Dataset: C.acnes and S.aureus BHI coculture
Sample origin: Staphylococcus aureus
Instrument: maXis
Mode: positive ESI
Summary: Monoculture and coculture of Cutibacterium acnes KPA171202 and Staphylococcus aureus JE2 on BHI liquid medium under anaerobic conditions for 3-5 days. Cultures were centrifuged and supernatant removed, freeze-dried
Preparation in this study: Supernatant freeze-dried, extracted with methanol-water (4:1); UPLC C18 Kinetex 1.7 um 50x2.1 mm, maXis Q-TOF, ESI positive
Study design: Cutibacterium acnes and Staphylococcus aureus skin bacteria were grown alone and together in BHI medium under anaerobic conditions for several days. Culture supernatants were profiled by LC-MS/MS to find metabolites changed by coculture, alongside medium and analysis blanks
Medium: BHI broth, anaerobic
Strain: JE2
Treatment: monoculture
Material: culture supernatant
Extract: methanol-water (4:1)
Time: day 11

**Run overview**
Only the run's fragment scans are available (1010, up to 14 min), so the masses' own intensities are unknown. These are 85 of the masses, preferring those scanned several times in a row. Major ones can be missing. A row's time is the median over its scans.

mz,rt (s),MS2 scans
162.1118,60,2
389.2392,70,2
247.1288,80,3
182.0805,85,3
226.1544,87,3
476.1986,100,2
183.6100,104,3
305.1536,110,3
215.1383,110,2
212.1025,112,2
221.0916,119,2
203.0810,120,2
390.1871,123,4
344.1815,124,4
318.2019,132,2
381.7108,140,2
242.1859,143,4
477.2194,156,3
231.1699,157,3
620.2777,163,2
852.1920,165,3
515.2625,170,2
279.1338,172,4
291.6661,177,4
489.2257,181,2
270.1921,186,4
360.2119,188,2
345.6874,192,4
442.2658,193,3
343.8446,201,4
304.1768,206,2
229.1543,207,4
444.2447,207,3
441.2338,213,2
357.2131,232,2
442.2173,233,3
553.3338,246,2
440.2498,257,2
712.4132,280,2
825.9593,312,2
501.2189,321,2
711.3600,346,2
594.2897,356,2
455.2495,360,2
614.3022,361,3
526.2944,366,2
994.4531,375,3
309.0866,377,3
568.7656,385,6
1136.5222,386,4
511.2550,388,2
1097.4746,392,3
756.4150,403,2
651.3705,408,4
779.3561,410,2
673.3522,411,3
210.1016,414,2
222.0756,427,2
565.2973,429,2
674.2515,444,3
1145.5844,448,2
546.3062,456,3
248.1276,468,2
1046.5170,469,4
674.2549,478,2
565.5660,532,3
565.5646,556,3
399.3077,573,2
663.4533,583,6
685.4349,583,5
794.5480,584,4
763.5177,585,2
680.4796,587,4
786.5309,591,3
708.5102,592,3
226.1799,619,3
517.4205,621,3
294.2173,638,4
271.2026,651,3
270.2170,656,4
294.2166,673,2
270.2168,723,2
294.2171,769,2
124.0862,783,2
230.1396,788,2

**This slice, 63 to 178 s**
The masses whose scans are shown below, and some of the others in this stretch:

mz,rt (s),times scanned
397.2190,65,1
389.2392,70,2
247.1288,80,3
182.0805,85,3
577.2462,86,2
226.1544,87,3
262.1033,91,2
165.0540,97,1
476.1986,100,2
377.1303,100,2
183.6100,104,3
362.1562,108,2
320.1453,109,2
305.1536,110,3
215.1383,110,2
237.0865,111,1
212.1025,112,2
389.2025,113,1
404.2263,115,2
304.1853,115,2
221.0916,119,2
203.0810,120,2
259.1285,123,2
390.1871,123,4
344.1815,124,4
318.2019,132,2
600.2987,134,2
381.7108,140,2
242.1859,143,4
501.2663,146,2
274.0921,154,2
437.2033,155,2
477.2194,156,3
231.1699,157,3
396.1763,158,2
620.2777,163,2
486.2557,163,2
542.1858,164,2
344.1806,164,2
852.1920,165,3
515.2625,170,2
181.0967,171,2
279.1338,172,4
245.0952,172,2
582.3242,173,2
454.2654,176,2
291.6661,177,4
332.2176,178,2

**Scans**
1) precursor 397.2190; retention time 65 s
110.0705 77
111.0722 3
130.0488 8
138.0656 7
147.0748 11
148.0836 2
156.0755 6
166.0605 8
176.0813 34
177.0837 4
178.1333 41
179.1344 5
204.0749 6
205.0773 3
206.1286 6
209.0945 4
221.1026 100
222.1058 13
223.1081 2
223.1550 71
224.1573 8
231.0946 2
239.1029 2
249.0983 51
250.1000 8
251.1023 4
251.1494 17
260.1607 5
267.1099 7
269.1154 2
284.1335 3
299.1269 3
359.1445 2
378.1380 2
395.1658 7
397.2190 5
[M+H]+ of C17H28N6O5; a weak lead is CC(C)CC(NC(=O)C(N)Cc1cnc[nH]1)C(=O)NC(CCC(N)=O)C(=O)O or something close to it. (p = 0.52). Likely class: Polypeptides.
Possible structures for C17H28N6O5 [M+H]+ (probability): CC(C)CC(NC(=O)C(N)Cc1cnc[nH]1)C(=O)NC(CCC(N)=O)C(=O)O 0.09; CCC(C)C(NC(=O)C(N)Cc1cnc[nH]1)C(=O)NC(CCC(N)=O)C(=O)O 0.04; not listed 0.87
Fragment ions: 110.0705: C5H8N3+; 130.0488: C5H8NO3+; 138.0656: C6H8N3O+; 147.0748: C5H11N2O3+; 156.0755: C6H10N3O2+; 166.0605: C7H8N3O2+; 176.0813: C9H10N3O+; 178.1333: C10H16N3+; 204.0749: C10H10N3O2+; 206.1286: C11H16N3O+; 221.1026: C10H13N4O2+; 223.1550: C11H19N4O+; 249.0983: C13H15NO4+•; 251.1494: C12H19N4O2+; 397.2190: C17H29N6O5+ precursor

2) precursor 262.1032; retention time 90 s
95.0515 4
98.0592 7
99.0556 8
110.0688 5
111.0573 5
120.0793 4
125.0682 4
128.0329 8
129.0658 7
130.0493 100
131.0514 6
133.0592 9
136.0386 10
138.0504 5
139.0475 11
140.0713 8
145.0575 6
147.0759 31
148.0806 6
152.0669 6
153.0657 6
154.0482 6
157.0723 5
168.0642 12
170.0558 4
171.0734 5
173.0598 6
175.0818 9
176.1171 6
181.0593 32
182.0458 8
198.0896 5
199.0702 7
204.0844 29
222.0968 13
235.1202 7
Likely formula C9H15N3O6 ([M+H]+, ion C9H16N3O6+). (p = 0.94).
Fragment ions: 98.0592: C5H8NO+; 99.0556: C4H7N2O+; 120.0793: C8H10N+; 128.0329: C5H6NO3+; 129.0658: C5H9N2O2+; 130.0493: C5H8NO3+; 133.0592: C4H9N2O3+; 136.0386: C7H6NO2+; 147.0759: C5H11N2O3+; 153.0657: C7H9N2O2+; 154.0482: C7H8NO3+; 168.0642: C8H10NO3+ (loss of CH6N2O3); 181.0593: C8H9N2O3+; 199.0702: C8H11N2O4+ (loss of CH5NO2); 222.0968: C8H16NO6+ (loss of CN2)

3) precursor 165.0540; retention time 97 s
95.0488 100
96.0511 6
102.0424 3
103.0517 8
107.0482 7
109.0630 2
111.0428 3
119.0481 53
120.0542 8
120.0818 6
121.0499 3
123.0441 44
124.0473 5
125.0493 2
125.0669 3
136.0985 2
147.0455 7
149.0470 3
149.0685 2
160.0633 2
Ion formula C9H9O3+; adduct and structure open. (p = 1.00).
Fragment ions: 95.0488: C6H7O+ (loss of C3H2O2); 107.0482: C7H7O+ (loss of C2H2O2); 119.0481: C8H7O+ (loss of CH2O2); 123.0441: C7H7O2+ (loss of C2H2O)

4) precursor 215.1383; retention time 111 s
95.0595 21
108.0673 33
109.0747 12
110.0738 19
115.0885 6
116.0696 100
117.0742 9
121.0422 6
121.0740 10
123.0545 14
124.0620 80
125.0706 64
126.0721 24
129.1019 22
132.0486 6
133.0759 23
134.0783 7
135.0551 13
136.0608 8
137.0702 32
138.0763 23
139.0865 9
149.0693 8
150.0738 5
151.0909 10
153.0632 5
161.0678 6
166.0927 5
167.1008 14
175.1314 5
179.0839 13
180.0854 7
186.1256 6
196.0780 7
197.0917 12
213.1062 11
Likely formula C10H18N2O3 ([M+H]+, ion C10H19N2O3+). (p = 0.95).
Fragment ions: 95.0595: C5H7N2+; 108.0673: C6H8N2+•; 109.0747: C6H9N2+; 116.0696: C5H10NO2+ (loss of C5H9NO); 124.0620: C6H8N2O+•; 125.0706: C6H9N2O+ (loss of C4H10O2); 129.1019: C6H13N2O+ (loss of C4H6O2); 133.0759: C8H9N2+; 135.0551: C7H7N2O+; 137.0702: C7H9N2O+; 139.0865: C7H11N2O+ (loss of C3H8O2); 149.0693: C8H9N2O+; 175.1314: C9H19O3+ (loss of CN2)

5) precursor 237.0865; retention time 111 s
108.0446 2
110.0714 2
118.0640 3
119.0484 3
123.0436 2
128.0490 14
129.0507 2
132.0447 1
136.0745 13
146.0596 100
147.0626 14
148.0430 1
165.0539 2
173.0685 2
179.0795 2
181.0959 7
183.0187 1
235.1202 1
Likely formula C11H12N2O4 ([M+H]+, ion C11H13N2O4+). (p = 0.73).
Possible structures for C11H12N2O4 [M+H]+ (probability): 3-(3-hydroxy-2-oxo-2,3-dihydro-1H-indol-3-yl)-alanine, NC(CC1(O)C(=O)Nc2ccccc21)C(=O)O 0.22; Formylkynurenine, NC(CC(=O)c1ccccc1NC=O)C(=O)O 0.11; not listed 0.67
Fragment ions: 128.0490: C9H6N+; 136.0745: C8H10NO+; 146.0596: C9H8NO+ (loss of C2H5NO3); 181.0959: C9H13N2O2+ (loss of C2O2)

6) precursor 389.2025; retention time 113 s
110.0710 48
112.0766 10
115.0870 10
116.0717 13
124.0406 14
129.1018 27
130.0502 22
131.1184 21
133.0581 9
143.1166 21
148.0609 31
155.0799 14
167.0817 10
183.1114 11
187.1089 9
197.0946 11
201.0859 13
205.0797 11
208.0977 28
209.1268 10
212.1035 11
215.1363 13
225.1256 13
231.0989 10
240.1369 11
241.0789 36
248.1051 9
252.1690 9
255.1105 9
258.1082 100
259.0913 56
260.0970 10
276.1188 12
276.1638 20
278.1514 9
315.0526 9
Ion formula probably C16H29N4O7+. (p = 0.60).
Possible structures for C16H28N4O7 [M+H]+ (probability): Ile-Gln-Glu, CCC(C)C(N)C(=O)NC(CCC(N)=O)C(=O)NC(CCC(=O)O)C(=O)O 0.11; Leu-Gln-Glu, CC(C)CC(N)C(=O)NC(CCC(N)=O)C(=O)NC(CCC(=O)O)C(=O)O 0.08; not listed 0.81
Fragment ions: 110.0710: C5H8N3+; 115.0870: C5H11N2O+; 129.1018: C6H13N2O+; 130.0502: C5H8NO3+; 143.1166: C7H15N2O+; 155.0799: C7H11N2O2+; 167.0817: C8H11N2O2+; 183.1114: C9H15N2O2+; 197.0946: C14H13O+; 201.0859: C8H13N2O4+; 208.0977: C14H12N2+•; 209.1268: C11H17N2O2+; 212.1035: C11H16O4+•; 225.1256: C14H15N3+•; 240.1369: C14H16N4+•; 252.1690: C13H22N3O2+; 258.1082: C10H16N3O5+; 259.0913: C10H15N2O6+

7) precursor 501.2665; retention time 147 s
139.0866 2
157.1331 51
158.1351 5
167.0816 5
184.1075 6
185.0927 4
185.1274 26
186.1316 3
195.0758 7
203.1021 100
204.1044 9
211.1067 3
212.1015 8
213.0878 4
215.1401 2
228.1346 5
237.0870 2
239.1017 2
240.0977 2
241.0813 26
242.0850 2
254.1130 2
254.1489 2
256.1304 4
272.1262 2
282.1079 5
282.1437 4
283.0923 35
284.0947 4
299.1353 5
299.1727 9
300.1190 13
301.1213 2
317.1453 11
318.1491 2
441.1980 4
Likely formula C21H36N6O8 ([M+H]+, ion C21H37N6O8+). (p = 0.99). Likely class: Polypeptides.
Possible structures for C21H36N6O8 [M+H]+ (probability): CC(C)CC(NC(=O)C(C)N)C(=O)NC(CC(N)=O)C(=O)N1CCCC1C(=O)NC(CO)C(=O)O (in silico) 0.07; CCC(C)C(NC(=O)C(C)N)C(=O)NC(CC(N)=O)C(=O)N1CCCC1C(=O)NC(CO)C(=O)O (in silico) 0.04; not listed 0.89
Fragment ions: 157.1331: C8H17N2O+; 167.0816: C8H11N2O2+; 184.1075: C8H14N3O2+; 185.1274: C9H17N2O2+; 195.0758: C9H11N2O3+; 212.1015: C9H14N3O3+; 282.1079: C12H16N3O5+; 283.0923: C12H15N2O6+; 299.1727: C18H23N2O2+; 441.1980: C19H29N4O8+ (loss of C2H8N2)

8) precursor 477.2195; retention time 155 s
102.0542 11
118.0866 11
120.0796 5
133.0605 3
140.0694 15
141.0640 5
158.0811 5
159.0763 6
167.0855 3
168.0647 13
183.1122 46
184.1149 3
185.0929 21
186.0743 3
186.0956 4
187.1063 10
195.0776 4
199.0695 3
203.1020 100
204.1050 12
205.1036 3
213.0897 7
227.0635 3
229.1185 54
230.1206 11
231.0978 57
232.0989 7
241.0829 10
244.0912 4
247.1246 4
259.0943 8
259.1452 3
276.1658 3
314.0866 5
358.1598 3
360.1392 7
Likely formula C19H32N4O10 ([M+H]+, ion C19H33N4O10+). (p = 0.98). Likely class: Polypeptides.
Possible structures for C19H32N4O10 [M+H]+ (probability): CC(C)C(NC(=O)C(CCC(=O)O)NC(=O)C(CCC(=O)O)NC(=O)C(N)C(C)O)C(=O)O (in silico) 0.14; not listed 0.86
Fragment ions: 102.0542: C4H8NO2+; 118.0866: C5H12NO2+; 120.0796: C8H10N+; 140.0694: C7H10NO2+; 158.0811: C7H12NO3+; 159.0763: C6H11N2O3+; 168.0647: C8H10NO3+; 183.1122: C9H15N2O2+; 187.1063: C8H15N2O3+; 203.1020: C8H15N2O4+; 213.0897: C14H13O2+; 314.0866: C13H16NO8+; 360.1392: C14H22N3O8+

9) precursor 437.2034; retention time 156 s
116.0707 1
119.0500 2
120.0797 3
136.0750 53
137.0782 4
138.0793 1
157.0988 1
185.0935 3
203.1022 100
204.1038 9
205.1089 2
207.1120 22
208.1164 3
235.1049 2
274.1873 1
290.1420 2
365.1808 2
Likely formula C20H28N4O7 ([M+H]+, ion C20H29N4O7+). (p = 0.95).
Possible structures for C20H28N4O7 [M+H]+ (probability): CC(N)C(=O)NC(Cc1ccc(O)cc1)C(=O)N1CCCC1C(=O)NC(CO)C(=O)O (in silico) 0.21; not listed 0.79
Fragment ions: 136.0750: C8H10NO+; 203.1022: C8H15N2O4+; 207.1120: C11H15N2O2+

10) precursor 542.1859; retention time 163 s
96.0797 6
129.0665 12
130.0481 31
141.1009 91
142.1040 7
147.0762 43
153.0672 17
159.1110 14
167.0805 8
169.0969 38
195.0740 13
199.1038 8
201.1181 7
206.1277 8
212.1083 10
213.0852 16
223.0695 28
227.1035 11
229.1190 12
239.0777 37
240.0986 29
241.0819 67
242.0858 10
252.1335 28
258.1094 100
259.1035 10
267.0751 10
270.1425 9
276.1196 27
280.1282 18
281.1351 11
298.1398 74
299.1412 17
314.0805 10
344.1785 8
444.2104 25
Likely formula C18H32N5O12P ([M+H]+, ion C18H33N5O12P+). (p = 0.96). Likely class: Polypeptides.
Fragment ions: 96.0797: C6H10N+; 141.1009: C7H13N2O+; 147.0762: C5H11N2O3+; 153.0672: C5H14O3P+; 167.0805: C8H11N2O2+; 169.0969: C8H13N2O2+; 195.0740: C7H9N5O2+•; 206.1277: C11H16N3O+; 213.0852: C9H13N2O4+; 223.0695: C10H11N2O4+; 227.1035: C8H20O5P+; 229.1190: C8H22O5P+; 239.0777: C7H16N2O5P+; 240.0986: C8H19NO5P+; 252.1335: C12H18N3O3+; 267.0751: C15H11N2O3+; 270.1425: C12H20N3O4+; 280.1282: C13H18N3O4+; 281.1351: C9H22N4O4P+; 298.1398: C11H25NO6P+; 344.1785: C15H26N3O6+

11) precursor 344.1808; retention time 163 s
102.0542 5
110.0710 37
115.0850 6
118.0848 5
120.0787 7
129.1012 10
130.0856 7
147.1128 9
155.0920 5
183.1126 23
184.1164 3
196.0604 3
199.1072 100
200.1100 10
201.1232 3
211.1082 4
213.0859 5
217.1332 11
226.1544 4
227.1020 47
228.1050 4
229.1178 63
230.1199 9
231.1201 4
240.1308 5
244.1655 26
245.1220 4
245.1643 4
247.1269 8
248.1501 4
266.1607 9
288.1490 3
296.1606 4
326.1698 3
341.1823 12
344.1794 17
Likely formula C15H25N3O6 ([M+H]+, ion C15H26N3O6+). (p = 0.94).
Fragment ions: 102.0542: C4H8NO2+; 110.0710: C5H8N3+; 118.0848: C5H12NO2+; 129.1012: C6H13N2O+; 130.0856: C6H12NO2+; 147.1128: C6H15N2O2+; 183.1126: C9H15N2O2+; 199.1072: C9H15N2O3+; 213.0859: C9H13N2O4+; 217.1332: C13H17N2O+; 227.1020: C10H15N2O4+; 229.1178: C10H17N2O4+; 247.1269: C10H19N2O5+ (loss of C5H7NO); 344.1794: C15H26N3O6+ precursor

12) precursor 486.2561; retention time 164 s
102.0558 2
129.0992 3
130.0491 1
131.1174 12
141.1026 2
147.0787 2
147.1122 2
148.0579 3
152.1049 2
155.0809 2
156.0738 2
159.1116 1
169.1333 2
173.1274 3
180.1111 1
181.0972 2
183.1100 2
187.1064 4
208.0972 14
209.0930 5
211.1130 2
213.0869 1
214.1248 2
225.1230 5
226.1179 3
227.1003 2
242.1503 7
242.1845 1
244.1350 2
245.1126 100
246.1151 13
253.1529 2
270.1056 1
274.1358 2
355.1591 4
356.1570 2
Likely formula C21H35N5O8 ([M+H]+, ion C21H36N5O8+). (p = 0.96).
Possible structures for C21H35N5O8 [M+H]+ (probability): CC(C)CC(N)C(=O)NC(CCC(N)=O)C(=O)N1CCCC1C(=O)NC(CCC(=O)O)C(=O)O (in silico) 0.10; CCC(C)C(N)C(=O)NC(CCC(N)=O)C(=O)N1CCCC1C(=O)NC(CCC(=O)O)C(=O)O (in silico) 0.07; not listed 0.83
Fragment ions: 131.1174: C6H15N2O+; 225.1230: C11H17N2O3+; 245.1126: C10H17N2O5+

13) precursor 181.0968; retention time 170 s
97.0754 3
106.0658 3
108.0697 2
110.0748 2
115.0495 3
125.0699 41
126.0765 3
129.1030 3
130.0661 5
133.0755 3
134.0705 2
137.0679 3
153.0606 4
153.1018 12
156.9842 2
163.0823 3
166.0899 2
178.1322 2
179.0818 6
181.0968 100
Ion formula C9H13N2O2+; adduct and structure open. (p = 0.95).
Fragment ions: 97.0754: C5H9N2+ (loss of C4H4O2); 115.0495: C4H7N2O2+ (loss of C5H6); 125.0699: C6H9N2O+ (loss of C3H4O); 133.0755: C8H9N2+ (loss of CH4O2); 153.1018: C8H13N2O+ (loss of CO); 181.0968: C9H13N2O2+ precursor

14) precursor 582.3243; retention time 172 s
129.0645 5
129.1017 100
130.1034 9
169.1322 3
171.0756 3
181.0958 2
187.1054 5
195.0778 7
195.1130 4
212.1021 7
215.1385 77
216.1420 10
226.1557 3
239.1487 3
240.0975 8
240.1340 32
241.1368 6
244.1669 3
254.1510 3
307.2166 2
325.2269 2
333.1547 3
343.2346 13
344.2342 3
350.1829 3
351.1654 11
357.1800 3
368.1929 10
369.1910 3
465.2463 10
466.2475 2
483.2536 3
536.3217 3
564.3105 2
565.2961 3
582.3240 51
Likely formula C26H43N7O8 ([M+H]+, ion C26H44N7O8+). (p = 0.96). Likely class: Polypeptides.
Fragment ions: 129.0645: C5H9N2O2+; 129.1017: C6H13N2O+; 212.1021: C9H14N3O3+; 215.1385: C10H19N2O3+; 240.1340: C11H18N3O3+; 351.1654: C16H23N4O5+; 368.1929: C18H28N2O6+•; 582.3240: C26H44N7O8+ precursor

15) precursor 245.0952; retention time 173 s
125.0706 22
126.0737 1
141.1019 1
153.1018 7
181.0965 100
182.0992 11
Ion formula C10H17N2O3S+; adduct and structure open. (p = 1.00).
Fragment ions: 125.0706: C6H9N2O+; 153.1018: C8H13N2O+ (loss of C2H4O2S); 181.0965: C9H13N2O2+ (loss of CH4OS)

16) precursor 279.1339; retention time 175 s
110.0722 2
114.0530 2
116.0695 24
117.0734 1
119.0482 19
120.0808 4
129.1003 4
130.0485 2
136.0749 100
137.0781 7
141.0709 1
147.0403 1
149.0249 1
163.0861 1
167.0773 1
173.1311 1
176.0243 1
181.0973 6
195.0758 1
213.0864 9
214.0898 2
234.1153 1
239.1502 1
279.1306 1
Level 3: C14H18N2O4 | [M+H]+ | tyrosyl-proline or isomer | NC(Cc1ccc(O)cc1)C(=O)N1CCCC1C(=O)O. Class: Carboxylic acids and derivatives.
Fragment ions: 116.0695: C5H10NO2+; 119.0482: C8H7O+; 120.0808: C8H10N+; 136.0749: C8H10NO+; 147.0403: C4H7N2O4+; 279.1306: C14H19N2O4+ precursor

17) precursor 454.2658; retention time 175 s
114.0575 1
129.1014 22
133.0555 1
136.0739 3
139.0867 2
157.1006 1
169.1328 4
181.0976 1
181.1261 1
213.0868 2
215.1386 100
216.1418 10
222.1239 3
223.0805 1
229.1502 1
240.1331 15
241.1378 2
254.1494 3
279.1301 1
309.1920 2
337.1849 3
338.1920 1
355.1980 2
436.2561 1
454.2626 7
Likely formula C21H35N5O6 ([M+H]+, ion C21H36N5O6+). (p = 0.98). Likely class: Polypeptides.
Possible structures for C21H35N5O6 [M+H]+ (probability): CC(C)C(NC(=O)C1CCCN1C(=O)C(CCCCN)NC(=O)C1CCC(=O)N1)C(=O)O (in silico) 0.22; not listed 0.78
Fragment ions: 129.1014: C6H13N2O+; 169.1328: C9H17N2O+; 215.1386: C10H19N2O3+; 240.1331: C11H18N3O3+; 454.2626: C21H36N5O6+ precursor

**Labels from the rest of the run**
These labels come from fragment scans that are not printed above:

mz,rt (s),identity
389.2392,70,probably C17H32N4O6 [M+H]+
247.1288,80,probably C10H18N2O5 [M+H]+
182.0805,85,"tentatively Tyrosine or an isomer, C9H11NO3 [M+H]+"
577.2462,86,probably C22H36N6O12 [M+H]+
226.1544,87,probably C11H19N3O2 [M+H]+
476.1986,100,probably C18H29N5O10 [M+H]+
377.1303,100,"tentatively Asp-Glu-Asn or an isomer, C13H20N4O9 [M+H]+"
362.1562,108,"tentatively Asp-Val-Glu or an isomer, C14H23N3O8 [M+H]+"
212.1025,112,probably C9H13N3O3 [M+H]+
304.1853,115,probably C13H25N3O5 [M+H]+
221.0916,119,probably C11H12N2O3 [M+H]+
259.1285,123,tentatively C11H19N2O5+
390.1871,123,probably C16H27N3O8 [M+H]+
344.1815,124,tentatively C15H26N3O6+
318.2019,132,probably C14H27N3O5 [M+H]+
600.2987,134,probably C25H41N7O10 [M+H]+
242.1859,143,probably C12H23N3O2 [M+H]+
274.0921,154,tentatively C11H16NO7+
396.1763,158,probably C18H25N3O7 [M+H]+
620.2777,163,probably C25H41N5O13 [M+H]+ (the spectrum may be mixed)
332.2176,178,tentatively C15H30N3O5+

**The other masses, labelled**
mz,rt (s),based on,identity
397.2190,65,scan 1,"tentatively CC(C)CC(NC(=O)C(N)Cc1cnc[nH]1)C(=O)NC(CCC(N)=O)C(=O)O or an isomer, C17H28N6O5 [M+H]+"
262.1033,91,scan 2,probably C9H15N3O6 [M+H]+
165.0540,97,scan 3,C9H9O3+
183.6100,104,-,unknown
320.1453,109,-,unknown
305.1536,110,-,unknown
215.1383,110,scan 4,probably C10H18N2O3 [M+H]+
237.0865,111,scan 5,probably C11H12N2O4 [M+H]+
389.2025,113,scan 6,tentatively C16H29N4O7+
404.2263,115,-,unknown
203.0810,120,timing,probably [M+H-H2O]+ of the molecule that gives 221.0916 (C11H12N2O3)
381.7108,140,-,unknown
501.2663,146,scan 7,probably C21H36N6O8 [M+H]+
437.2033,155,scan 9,probably C20H28N4O7 [M+H]+
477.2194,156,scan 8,probably C19H32N4O10 [M+H]+
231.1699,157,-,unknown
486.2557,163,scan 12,probably C21H35N5O8 [M+H]+
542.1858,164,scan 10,probably C18H32N5O12P [M+H]+
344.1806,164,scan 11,probably C15H25N3O6 [M+H]+
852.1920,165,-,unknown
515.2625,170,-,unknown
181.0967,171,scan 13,C9H13N2O2+
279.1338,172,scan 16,"tentatively tyrosyl-proline or an isomer, C14H18N2O4 [M+H]+"
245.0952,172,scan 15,C10H17N2O3S+
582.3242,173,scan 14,probably C26H43N7O8 [M+H]+
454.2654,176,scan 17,probably C21H35N5O6 [M+H]+
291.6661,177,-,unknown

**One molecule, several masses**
- At 119 s, 2 masses probably come from one molecule, C11H12N2O3: 221.0916 [M+H]+ and 203.0810 [M+H-H2O]+.